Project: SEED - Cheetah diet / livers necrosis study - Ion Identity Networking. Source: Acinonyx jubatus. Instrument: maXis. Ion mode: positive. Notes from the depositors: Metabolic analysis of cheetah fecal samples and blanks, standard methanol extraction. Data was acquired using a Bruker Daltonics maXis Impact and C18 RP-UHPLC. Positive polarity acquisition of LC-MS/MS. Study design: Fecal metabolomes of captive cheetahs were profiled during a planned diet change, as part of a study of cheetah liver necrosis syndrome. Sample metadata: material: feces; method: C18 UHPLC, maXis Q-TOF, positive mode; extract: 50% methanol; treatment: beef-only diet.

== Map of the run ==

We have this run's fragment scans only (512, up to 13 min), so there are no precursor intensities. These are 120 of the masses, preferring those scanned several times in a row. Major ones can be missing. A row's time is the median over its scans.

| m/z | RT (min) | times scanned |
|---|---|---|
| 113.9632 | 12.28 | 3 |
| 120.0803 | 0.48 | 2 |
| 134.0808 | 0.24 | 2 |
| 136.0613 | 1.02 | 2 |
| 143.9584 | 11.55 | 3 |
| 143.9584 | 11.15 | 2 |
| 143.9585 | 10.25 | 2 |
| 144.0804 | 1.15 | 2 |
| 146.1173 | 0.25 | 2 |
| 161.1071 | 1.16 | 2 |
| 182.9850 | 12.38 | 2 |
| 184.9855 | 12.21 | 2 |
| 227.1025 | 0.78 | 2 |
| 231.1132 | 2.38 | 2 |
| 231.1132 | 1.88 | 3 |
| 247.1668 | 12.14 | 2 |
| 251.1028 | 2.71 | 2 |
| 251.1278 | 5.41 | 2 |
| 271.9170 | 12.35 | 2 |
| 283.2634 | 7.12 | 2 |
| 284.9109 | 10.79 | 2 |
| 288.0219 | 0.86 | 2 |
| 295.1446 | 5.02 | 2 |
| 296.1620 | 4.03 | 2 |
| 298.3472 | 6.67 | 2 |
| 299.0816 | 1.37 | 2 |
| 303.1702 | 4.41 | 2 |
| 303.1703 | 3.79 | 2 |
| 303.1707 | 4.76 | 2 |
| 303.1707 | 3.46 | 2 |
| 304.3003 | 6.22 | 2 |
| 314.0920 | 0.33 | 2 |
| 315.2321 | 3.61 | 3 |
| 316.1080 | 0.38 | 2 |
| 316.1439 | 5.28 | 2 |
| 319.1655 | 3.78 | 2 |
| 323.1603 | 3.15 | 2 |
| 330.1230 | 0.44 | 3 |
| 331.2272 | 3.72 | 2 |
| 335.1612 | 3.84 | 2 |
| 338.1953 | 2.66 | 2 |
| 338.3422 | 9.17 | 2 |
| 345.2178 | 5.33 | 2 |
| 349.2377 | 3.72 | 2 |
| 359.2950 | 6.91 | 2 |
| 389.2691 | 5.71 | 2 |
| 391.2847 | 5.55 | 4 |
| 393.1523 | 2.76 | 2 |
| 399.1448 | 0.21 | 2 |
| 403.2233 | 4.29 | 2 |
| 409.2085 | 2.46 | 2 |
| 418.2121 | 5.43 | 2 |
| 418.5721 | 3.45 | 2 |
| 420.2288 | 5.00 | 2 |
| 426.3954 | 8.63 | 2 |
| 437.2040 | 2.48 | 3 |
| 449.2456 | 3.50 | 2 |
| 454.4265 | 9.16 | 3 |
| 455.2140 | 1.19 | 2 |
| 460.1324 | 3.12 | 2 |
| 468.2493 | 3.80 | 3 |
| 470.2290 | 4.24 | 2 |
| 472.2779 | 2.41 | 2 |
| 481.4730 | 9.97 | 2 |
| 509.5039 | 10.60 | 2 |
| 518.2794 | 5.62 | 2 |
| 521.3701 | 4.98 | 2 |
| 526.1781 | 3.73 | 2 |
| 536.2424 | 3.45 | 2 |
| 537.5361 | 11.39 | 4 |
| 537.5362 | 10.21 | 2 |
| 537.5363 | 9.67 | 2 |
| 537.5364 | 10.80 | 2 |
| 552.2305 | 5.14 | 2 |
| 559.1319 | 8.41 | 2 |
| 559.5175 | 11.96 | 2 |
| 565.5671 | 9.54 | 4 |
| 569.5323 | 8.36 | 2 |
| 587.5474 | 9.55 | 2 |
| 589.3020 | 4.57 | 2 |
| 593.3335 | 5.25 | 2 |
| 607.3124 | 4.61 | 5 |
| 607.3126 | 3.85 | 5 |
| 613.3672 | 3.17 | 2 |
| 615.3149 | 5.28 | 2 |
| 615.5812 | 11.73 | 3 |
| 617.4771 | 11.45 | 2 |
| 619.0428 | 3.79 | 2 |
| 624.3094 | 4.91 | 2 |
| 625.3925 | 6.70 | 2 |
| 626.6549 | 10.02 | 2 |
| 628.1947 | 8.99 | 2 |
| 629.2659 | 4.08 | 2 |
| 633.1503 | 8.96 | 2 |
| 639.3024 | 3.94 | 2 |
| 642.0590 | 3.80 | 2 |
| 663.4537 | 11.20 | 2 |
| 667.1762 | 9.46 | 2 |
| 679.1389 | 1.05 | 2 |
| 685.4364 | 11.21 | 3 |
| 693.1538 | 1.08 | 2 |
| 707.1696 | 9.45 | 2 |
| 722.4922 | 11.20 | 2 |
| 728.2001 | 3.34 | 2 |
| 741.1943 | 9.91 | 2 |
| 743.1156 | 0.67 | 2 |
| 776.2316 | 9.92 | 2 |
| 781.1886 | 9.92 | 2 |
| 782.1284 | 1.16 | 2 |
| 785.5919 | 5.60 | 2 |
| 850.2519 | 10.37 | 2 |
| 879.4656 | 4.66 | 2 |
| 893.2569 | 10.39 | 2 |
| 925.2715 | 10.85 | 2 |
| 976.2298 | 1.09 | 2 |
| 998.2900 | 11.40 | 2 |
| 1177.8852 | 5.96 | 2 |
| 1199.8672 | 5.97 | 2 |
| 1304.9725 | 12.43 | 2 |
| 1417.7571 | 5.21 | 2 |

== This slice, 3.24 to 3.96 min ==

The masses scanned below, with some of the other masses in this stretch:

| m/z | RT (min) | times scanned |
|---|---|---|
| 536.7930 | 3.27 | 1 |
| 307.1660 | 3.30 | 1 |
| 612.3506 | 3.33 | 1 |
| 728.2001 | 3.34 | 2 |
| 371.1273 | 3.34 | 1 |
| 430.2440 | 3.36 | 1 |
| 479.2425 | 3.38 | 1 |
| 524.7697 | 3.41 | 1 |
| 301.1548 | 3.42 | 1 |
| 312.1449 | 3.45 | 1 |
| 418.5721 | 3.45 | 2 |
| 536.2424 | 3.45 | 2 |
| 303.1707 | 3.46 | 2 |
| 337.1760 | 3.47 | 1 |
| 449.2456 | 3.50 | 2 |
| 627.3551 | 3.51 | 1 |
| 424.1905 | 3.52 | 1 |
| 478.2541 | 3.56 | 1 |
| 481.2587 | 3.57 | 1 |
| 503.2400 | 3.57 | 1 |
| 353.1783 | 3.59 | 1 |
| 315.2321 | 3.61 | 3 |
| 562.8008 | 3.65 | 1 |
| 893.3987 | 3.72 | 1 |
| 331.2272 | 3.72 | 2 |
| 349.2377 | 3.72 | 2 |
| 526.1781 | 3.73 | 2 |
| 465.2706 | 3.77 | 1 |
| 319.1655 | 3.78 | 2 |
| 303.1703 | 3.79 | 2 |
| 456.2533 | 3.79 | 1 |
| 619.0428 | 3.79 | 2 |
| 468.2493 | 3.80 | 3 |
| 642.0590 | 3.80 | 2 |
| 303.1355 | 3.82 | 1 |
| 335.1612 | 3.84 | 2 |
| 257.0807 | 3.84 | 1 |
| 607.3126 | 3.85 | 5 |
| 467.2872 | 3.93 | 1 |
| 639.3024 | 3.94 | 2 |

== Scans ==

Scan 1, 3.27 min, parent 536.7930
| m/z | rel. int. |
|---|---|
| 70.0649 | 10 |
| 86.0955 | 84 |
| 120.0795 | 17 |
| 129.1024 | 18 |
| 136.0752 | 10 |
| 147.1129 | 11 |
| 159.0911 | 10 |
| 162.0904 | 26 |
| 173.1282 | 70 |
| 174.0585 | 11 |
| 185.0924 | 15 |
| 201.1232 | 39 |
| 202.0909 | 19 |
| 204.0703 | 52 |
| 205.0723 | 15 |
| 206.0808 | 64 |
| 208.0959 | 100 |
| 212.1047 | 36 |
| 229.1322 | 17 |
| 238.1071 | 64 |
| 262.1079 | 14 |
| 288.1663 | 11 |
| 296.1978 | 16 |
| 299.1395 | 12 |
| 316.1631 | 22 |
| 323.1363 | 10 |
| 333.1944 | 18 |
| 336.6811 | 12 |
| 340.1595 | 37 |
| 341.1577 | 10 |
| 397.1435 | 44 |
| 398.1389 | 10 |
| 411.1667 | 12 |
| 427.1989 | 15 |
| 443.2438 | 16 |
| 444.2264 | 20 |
Low-mass fragments fit 173.1282 C8H17N2O2+, 159.0911 C10H11N2+, 147.1129 C6H15N2O2+, 136.0752 C8H10NO+, 129.1024 C6H13N2O+, 70.0649 C4H8N+.

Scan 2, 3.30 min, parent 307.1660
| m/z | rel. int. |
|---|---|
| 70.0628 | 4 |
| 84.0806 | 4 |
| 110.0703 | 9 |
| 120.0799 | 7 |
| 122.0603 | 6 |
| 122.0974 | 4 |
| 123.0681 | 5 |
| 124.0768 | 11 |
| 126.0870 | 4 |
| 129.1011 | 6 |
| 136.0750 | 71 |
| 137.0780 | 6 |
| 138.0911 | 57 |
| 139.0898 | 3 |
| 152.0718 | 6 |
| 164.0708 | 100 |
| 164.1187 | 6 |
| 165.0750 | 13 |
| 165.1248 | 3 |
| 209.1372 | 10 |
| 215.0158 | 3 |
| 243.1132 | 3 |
Tentative composition C16H23N2O4+. This scan alone may not settle the call.
Peaks: m/z 164.0708 C9H10NO2+ loss of C7H13NO2; m/z 138.0911 C8H12NO+ loss of C8H11NO3; m/z 136.0750 C8H10NO+ loss of C8H13NO3; m/z 129.1011 C6H13N2O+ loss of C10H10O3; m/z 122.0603 C7H8NO+ loss of C9H15NO3; m/z 120.0799 C8H10N+ loss of C8H13NO4; m/z 84.0806 C5H10N+

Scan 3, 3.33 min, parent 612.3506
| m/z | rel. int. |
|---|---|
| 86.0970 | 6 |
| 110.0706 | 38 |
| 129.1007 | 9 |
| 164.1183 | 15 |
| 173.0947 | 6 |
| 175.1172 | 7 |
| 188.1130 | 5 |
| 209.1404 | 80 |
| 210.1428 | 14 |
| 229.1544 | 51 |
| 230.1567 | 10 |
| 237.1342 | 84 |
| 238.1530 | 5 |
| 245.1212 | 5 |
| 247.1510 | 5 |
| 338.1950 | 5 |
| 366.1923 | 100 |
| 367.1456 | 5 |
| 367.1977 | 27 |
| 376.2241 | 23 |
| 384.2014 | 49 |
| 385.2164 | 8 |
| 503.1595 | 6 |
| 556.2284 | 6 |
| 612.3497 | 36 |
Ion C31H46N7O6+, likely [M+H]+ of C31H45N7O6; structure open. Class: Polypeptides.
Peaks: m/z 612.3497 C31H46N7O6+ precursor; m/z 384.2014 C20H26N5O3+; m/z 376.2241 C21H26N7+; m/z 366.1923 C20H24N5O2+; m/z 338.1950 C18H28NO5+; m/z 247.1510 C8H19N6O3+; m/z 237.1342 C11H17N4O2+; m/z 229.1544 C11H21N2O3+; m/z 209.1404 C12H19NO2+•; m/z 188.1130 C6H14N5O2+; m/z 164.1183 C9H14N3+; m/z 110.0706 C5H8N3+; m/z 86.0970 C5H12N+

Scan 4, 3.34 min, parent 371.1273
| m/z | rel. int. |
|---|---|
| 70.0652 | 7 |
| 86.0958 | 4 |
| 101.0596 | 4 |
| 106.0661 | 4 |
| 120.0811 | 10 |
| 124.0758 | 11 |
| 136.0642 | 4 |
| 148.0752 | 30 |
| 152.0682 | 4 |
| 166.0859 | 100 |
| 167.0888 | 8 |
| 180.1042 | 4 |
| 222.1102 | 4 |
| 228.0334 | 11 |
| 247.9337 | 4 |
Low-mass fragments fit 166.0859 C9H12NO2+, 124.0758 C7H10NO+, 70.0652 C4H8N+.

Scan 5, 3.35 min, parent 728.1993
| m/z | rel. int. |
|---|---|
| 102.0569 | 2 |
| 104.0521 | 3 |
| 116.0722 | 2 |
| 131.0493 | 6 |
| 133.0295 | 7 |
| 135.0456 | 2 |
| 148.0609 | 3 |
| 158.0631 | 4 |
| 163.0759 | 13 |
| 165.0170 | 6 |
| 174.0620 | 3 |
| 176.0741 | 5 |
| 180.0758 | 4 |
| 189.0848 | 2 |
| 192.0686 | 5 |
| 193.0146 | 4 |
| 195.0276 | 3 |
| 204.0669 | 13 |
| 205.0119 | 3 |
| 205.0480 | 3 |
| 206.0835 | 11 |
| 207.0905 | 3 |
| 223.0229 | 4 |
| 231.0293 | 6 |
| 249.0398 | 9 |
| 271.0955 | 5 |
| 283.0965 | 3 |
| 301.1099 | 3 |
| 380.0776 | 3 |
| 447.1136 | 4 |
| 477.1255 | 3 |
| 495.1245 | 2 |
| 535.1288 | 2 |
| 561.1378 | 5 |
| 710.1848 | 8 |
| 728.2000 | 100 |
Ion C28H35FN7O13S+; neutral C28H34FN7O13S, RDBE 15; structure open.
Peaks: m/z 728.2000 C28H35FN7O13S+ precursor; m/z 710.1848 C28H33FN7O12S+ loss of H2O; m/z 192.0686 C7H14NO3S+; m/z 189.0848 C8H14FN2S+; m/z 180.0758 C8H10N3O2+; m/z 176.0741 C7H14NO2S+; m/z 158.0631 C7H12NOS+; m/z 104.0521 C4H10NS+

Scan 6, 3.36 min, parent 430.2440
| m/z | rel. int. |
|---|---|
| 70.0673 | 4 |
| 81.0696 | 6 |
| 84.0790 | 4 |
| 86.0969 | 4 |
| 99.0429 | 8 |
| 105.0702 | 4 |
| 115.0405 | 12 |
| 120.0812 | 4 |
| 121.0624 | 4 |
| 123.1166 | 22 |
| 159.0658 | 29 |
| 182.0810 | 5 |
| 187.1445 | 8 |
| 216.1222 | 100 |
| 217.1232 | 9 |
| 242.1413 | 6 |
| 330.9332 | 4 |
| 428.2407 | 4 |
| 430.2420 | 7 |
Tentative composition C21H36NO8+. This scan alone may not settle the call.
Peaks: m/z 430.2420 C21H36NO8+ precursor; m/z 216.1222 C10H18NO4+; m/z 182.0810 C9H12NO3+; m/z 159.0658 C7H11O4+; m/z 123.1166 C9H15+; m/z 120.0812 C8H10N+; m/z 115.0405 C8H5N+•; m/z 105.0702 C8H9+; m/z 99.0429 C5H7O2+; m/z 81.0696 C6H9+
Possible structures for C21H35NO8 [M+H]+ (probability): 0.27 COC(=O)CCC(=O)OCCN1C(C)(C)CC(OC(=O)CCC(=O)OC)CC1(C)C; 0.03 CC1(C)CC(OC(=O)CCCC(=O)O)CC(C)(C)N1CCOC(=O)CCCC(=O)O (in silico); 0.70 none of these

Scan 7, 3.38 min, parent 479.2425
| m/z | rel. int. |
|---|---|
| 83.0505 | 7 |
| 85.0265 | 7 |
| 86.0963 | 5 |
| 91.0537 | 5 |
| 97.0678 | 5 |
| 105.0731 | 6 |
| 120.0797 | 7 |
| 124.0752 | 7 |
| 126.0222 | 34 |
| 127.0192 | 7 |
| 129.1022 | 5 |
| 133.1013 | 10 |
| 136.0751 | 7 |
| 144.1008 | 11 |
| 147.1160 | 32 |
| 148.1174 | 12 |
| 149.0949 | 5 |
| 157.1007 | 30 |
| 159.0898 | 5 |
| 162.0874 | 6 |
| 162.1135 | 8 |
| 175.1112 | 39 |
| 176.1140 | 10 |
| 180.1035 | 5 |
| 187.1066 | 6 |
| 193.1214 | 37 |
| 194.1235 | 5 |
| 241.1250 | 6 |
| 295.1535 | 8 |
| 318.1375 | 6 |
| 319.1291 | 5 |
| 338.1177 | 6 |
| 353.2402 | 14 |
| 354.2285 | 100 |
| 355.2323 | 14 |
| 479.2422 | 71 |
Low-mass fragments fit 157.1007 C12H13+, 147.1160 C11H15+, 136.0751 C8H10NO+, 133.1013 C10H13+, 129.1022 C6H13N2O+, 124.0752 C7H10NO+, 86.0963 C5H12N+.

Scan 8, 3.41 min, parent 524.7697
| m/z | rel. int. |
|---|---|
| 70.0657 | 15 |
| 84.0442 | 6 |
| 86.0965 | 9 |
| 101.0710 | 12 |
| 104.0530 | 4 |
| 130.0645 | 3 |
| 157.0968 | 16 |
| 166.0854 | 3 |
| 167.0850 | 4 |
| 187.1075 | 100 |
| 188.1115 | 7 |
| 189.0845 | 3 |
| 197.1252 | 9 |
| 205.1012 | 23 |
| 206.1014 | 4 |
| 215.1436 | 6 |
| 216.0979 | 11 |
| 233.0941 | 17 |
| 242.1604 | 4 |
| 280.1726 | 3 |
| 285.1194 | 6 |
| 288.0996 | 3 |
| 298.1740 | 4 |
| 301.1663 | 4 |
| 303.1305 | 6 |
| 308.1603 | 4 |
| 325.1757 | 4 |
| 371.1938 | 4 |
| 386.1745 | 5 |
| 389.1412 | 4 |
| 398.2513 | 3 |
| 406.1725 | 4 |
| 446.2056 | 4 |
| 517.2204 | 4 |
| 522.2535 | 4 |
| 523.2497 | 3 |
Low-mass fragments fit 157.0968 C7H13N2O2+, 101.0710 C4H9N2O+, 86.0965 C5H12N+, 84.0442 C4H6NO+.

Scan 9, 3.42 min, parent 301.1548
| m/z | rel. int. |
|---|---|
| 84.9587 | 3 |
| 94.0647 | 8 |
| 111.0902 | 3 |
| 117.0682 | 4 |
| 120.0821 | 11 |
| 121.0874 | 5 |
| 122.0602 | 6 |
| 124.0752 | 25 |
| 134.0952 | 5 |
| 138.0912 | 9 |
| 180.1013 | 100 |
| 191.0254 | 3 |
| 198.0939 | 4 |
Composition C17H21N2O3+; not identified further.
Peaks: m/z 180.1013 C10H14NO2+ loss of C7H7NO; m/z 138.0912 C8H12NO+ loss of C9H9NO2; m/z 134.0952 C9H12N+ loss of C8H9NO3; m/z 124.0752 C7H10NO+ loss of C10H11NO2; m/z 122.0602 C7H8NO+ loss of C10H13NO2; m/z 94.0647 C6H8N+

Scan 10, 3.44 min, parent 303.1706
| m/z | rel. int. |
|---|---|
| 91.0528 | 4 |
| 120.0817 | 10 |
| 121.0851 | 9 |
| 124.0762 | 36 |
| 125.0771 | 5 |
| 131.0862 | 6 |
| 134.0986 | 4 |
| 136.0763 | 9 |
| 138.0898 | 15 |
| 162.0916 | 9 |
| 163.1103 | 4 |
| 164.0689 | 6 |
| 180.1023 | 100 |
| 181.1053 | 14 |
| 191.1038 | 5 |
Tentative composition C17H23N2O3+. Possibly formed in the source.
Peaks: m/z 180.1023 C10H14NO2+ loss of C7H9NO; m/z 162.0916 C10H12NO+ loss of C7H11NO2; m/z 136.0763 C8H10NO+ loss of C9H13NO2; m/z 131.0862 C10H11+ loss of C7H12N2O3; m/z 124.0762 C7H10NO+ loss of C10H13NO2; m/z 121.0851 C5H13O3+ loss of C12H10N2

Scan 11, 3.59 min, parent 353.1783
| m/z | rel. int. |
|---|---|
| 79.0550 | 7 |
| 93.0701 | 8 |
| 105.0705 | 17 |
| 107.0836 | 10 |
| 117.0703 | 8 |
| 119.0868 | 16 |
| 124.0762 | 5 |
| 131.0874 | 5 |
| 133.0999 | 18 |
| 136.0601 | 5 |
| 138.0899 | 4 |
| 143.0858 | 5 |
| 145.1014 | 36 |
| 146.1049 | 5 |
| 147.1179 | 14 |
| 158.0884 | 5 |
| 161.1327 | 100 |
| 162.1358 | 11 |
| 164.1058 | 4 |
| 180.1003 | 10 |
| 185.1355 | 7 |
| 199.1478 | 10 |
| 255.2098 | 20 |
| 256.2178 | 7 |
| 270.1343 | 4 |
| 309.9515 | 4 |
Composition C19H29O4S+; not identified further. Class: Steroids and steroid derivatives.
Peaks: m/z 255.2098 C19H27+ loss of H2O4S; m/z 199.1478 C15H19+ loss of C4H10O4S; m/z 185.1355 C11H21S+ loss of C8H8O4; m/z 161.1327 C12H17+ loss of C7H12O4S; m/z 145.1014 C11H13+; m/z 143.0858 C11H11+; m/z 133.0999 C10H13+; m/z 117.0703 C9H9+; m/z 105.0705 C8H9+; m/z 93.0701 C7H9+; m/z 79.0550 C6H7+

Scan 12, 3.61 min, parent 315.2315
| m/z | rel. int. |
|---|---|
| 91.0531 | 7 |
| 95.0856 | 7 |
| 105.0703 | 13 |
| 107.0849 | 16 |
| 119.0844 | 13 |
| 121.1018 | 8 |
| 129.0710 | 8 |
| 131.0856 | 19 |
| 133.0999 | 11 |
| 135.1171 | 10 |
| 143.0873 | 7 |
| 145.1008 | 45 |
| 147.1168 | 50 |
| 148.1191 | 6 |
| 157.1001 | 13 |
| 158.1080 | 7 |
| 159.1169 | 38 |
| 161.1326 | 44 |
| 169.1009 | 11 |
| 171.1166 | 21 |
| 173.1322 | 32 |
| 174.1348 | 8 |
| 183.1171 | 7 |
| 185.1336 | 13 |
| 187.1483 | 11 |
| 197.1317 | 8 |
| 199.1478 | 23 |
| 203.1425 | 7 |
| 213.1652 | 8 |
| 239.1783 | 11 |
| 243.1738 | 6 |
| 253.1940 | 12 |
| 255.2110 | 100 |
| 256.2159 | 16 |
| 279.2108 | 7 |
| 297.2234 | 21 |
Composition C21H31O2+; not identified further. Class: Steroids and steroid derivatives.
Peaks: m/z 279.2108 C21H27+ loss of 2 H2O; m/z 255.2110 C19H27+ loss of C2H4O2; m/z 253.1940 C19H25+ loss of C2H6O2; m/z 243.1738 C17H23O+ loss of C4H8O; m/z 239.1783 C18H23+ loss of C3H8O2; m/z 203.1425 C14H19O+ loss of C7H12O; m/z 199.1478 C15H19+ loss of C6H12O2; m/z 197.1317 C15H17+ loss of C6H14O2; m/z 187.1483 C14H19+ loss of C7H12O2; m/z 183.1171 C14H15+ loss of C7H16O2; m/z 173.1322 C13H17+ loss of C8H14O2; m/z 171.1166 C13H15+ loss of C8H16O2; m/z 169.1009 C13H13+ loss of C8H18O2; m/z 161.1326 C12H17+ loss of C9H14O2; m/z 159.1169 C12H15+ loss of C9H16O2; m/z 157.1001 C12H13+ loss of C9H18O2; m/z 147.1168 C11H15+ loss of C10H16O2; m/z 145.1008 C11H13+ loss of C10H18O2; m/z 135.1171 C10H15+ loss of C11H16O2; m/z 133.0999 C10H13+ loss of C11H18O2; m/z 131.0856 C10H11+ loss of C11H20O2; m/z 121.1018 C9H13+ loss of C12H18O2; m/z 119.0844 C9H11+ loss of C12H20O2; m/z 107.0849 C8H11+; m/z 105.0703 C8H9+; m/z 95.0856 C7H11+; m/z 91.0531 C7H7+

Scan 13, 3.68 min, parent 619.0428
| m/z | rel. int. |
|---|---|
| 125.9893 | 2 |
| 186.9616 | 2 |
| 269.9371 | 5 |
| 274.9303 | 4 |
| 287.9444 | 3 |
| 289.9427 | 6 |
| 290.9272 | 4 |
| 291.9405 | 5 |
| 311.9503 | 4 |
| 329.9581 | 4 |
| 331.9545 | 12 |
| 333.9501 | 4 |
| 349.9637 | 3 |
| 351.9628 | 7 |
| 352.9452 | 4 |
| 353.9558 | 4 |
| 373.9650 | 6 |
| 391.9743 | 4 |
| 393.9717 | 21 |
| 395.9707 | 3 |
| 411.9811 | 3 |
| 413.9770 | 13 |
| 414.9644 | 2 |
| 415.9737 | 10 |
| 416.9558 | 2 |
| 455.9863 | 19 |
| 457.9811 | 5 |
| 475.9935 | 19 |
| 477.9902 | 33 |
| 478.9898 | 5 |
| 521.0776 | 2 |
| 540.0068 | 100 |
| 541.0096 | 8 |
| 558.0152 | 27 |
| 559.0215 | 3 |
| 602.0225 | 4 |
Likely inorganic or metal-containing ion.

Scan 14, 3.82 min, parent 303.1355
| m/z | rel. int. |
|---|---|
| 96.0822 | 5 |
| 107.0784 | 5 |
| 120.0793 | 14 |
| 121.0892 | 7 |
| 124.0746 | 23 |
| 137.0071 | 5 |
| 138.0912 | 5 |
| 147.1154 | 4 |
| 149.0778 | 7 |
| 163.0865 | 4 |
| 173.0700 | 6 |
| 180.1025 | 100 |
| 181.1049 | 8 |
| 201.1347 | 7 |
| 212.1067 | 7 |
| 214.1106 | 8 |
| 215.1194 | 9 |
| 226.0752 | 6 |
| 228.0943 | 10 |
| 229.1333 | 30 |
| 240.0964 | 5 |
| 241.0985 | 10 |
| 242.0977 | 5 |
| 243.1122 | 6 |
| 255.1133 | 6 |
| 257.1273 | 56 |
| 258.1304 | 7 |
Mass differences fit C2H2O3 to 229.1333. Low-mass fragments fit 138.0912 C8H12NO+.

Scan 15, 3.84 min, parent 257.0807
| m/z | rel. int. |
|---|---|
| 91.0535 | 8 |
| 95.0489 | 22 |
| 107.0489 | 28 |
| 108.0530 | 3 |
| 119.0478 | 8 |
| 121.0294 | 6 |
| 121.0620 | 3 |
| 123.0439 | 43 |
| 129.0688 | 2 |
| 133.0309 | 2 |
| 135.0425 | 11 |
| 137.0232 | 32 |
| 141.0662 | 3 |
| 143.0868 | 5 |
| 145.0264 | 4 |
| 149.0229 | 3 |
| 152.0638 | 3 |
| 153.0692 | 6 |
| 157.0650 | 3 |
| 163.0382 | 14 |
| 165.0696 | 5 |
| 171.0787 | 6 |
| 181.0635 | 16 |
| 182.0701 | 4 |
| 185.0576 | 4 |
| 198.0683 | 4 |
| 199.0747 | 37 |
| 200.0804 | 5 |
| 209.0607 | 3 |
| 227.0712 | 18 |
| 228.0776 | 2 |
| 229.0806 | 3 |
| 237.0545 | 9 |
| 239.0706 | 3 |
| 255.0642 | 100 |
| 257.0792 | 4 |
[M+H]+ of C15H12O4, probably Dihydrodaidzein, O=C1c2ccc(O)cc2OCC1c1ccc(O)cc1. Class: Isoflavonoids.
Peaks: m/z 257.0792 C15H13O4+ precursor; m/z 199.0747 C13H11O2+ loss of C2H2O2; m/z 181.0635 C13H9O+ loss of C2H4O3; m/z 165.0696 C13H9+ loss of C2H4O4; m/z 163.0382 C9H7O3+ (piece *C1COc2cc(O)ccc2C1=O); m/z 153.0692 C12H9+ loss of C3H4O4; m/z 137.0232 C7H5O3+ loss of C8H8O; m/z 123.0439 C7H7O2+ loss of C8H6O2; m/z 107.0489 C7H7O+ loss of C8H6O3; m/z 95.0489 C6H7O+ (piece *c1ccc(O)cc1); m/z 91.0535 C7H7+ benzyl/tropylium
Possible structures for C15H12O4 [M+H]+ (probability): 0.78 Dihydrodaidzein, O=C1c2ccc(O)cc2OCC1c1ccc(O)cc1; 0.04 isoliquiritigenin, O=C(C=Cc1ccc(O)cc1)c1ccc(O)cc1O; 0.03 5-hydroxy-3-(4-hydroxyphenyl)-2,3-dihydrochromen-4-one, O=C1c2c(O)cccc2OCC1c1ccc(O)cc1; 0.15 none of these

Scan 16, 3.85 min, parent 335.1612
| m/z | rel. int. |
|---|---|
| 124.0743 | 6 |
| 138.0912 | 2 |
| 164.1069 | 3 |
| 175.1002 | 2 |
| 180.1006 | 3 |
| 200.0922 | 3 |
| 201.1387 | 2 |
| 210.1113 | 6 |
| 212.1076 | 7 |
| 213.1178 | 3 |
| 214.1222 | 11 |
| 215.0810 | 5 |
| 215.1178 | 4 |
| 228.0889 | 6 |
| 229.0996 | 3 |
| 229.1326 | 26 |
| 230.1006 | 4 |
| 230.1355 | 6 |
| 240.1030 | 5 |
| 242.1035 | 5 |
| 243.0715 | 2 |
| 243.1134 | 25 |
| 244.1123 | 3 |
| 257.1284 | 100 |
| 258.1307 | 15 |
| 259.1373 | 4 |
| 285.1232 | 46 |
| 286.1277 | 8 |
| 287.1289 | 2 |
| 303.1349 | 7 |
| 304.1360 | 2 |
Ion C17H23N2O5+, likely [M+H]+ of C17H22N2O5; structure open.
Peaks: m/z 285.1232 C16H17N2O3+; m/z 257.1284 C15H17N2O2+ loss of C2H6O3; m/z 229.1326 C14H17N2O+ loss of C3H6O4; m/z 215.0810 C12H11N2O2+ loss of C5H12O3; m/z 214.1222 C14H16NO+ loss of C3H7NO4; m/z 210.1113 C11H16NO3+ loss of C6H7NO2

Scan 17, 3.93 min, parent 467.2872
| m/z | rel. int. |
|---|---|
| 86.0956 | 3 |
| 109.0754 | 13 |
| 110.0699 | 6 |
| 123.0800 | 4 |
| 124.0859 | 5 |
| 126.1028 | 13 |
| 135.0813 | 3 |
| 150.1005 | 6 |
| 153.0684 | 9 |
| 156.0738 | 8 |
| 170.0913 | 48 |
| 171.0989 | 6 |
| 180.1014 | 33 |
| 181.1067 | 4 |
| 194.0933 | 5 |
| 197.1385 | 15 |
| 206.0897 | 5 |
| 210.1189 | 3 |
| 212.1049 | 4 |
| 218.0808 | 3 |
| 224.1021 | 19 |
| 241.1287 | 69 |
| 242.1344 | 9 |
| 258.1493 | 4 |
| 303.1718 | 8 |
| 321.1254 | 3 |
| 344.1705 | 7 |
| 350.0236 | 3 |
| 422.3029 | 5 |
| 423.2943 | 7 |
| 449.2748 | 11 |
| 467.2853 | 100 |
Ion C23H39N4O6+, likely [M+H]+ of C23H38N4O6; structure open.
Peaks: m/z 467.2853 C23H39N4O6+ precursor; m/z 449.2748 C23H37N4O5+ loss of H2O; m/z 423.2943 C22H39N4O4+ loss of CO2; m/z 303.1718 C20H21N3+•; m/z 241.1287 C10H17N4O3+; m/z 224.1021 C10H14N3O3+; m/z 218.0808 C12H12NO3+; m/z 197.1385 C9H17N4O+; m/z 180.1014 C10H14NO2+; m/z 170.0913 C7H12N3O2+; m/z 126.1028 C6H12N3+; m/z 124.0859 C6H10N3+; m/z 123.0800 C8H11O+; m/z 109.0754 C6H9N2+; m/z 86.0956 C5H12N+
Possible structures for C23H38N4O6 [M+H]+ (probability): 0.22 Cn1cncc1CC(NC(=O)CCNC(=O)CCCCCCCCCCCC(=O)O)C(=O)O (in silico); 0.78 none of these

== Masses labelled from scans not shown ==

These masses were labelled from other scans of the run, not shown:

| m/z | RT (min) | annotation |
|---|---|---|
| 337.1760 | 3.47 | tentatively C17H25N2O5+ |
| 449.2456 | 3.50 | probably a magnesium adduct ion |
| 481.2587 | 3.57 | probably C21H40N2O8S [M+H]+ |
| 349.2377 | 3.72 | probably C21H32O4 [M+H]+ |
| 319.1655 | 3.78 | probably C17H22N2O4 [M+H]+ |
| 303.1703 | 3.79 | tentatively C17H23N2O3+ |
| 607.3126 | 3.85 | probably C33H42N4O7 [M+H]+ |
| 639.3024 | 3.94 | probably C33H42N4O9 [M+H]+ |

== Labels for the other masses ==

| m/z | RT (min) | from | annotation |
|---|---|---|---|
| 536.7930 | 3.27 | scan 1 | unassigned |
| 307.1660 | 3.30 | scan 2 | tentatively C16H23N2O4+ |
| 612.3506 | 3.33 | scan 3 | probably C31H45N7O6 [M+H]+ |
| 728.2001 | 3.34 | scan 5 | C28H35FN7O13S+ |
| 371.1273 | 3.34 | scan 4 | unassigned |
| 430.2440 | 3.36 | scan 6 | tentatively C21H36NO8+ |
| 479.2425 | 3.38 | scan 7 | unassigned |
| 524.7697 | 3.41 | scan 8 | unassigned |
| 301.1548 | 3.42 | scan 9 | C17H21N2O3+ |
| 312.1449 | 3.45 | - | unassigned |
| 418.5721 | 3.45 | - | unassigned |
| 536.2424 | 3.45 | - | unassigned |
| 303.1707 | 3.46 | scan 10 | tentatively C17H23N2O3+ |
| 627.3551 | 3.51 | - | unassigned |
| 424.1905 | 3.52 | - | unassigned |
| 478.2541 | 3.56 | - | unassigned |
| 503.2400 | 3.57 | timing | probably [M+Na]+ of the molecule that gives 481.2587 (C21H40N2O8S) |
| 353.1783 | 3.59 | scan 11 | C19H29O4S+ |
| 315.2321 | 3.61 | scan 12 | C21H31O2+ |
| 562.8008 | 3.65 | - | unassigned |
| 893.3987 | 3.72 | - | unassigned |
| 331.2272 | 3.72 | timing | probably [M+H-H2O]+ of the molecule that gives 349.2377 (C21H32O4) |
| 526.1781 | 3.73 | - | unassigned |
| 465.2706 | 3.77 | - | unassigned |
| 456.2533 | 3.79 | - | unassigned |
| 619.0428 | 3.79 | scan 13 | probably an inorganic or metal-containing ion |
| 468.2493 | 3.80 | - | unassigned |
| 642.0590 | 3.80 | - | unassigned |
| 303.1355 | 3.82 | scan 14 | unassigned |
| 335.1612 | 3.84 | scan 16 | probably C17H22N2O5 [M+H]+ |
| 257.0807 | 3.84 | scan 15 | likely Dihydrodaidzein, C15H12O4 [M+H]+ |
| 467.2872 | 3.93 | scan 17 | probably C23H38N4O6 [M+H]+ |

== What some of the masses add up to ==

- At 3.57 min, 2 masses probably come from one molecule, C21H40N2O8S: 481.2587 [M+H]+ and 503.2400 [M+Na]+.
- At 3.72 min, 2 masses probably come from one molecule, C21H32O4: 349.2377 [M+H]+ and 331.2272 [M+H-H2O]+.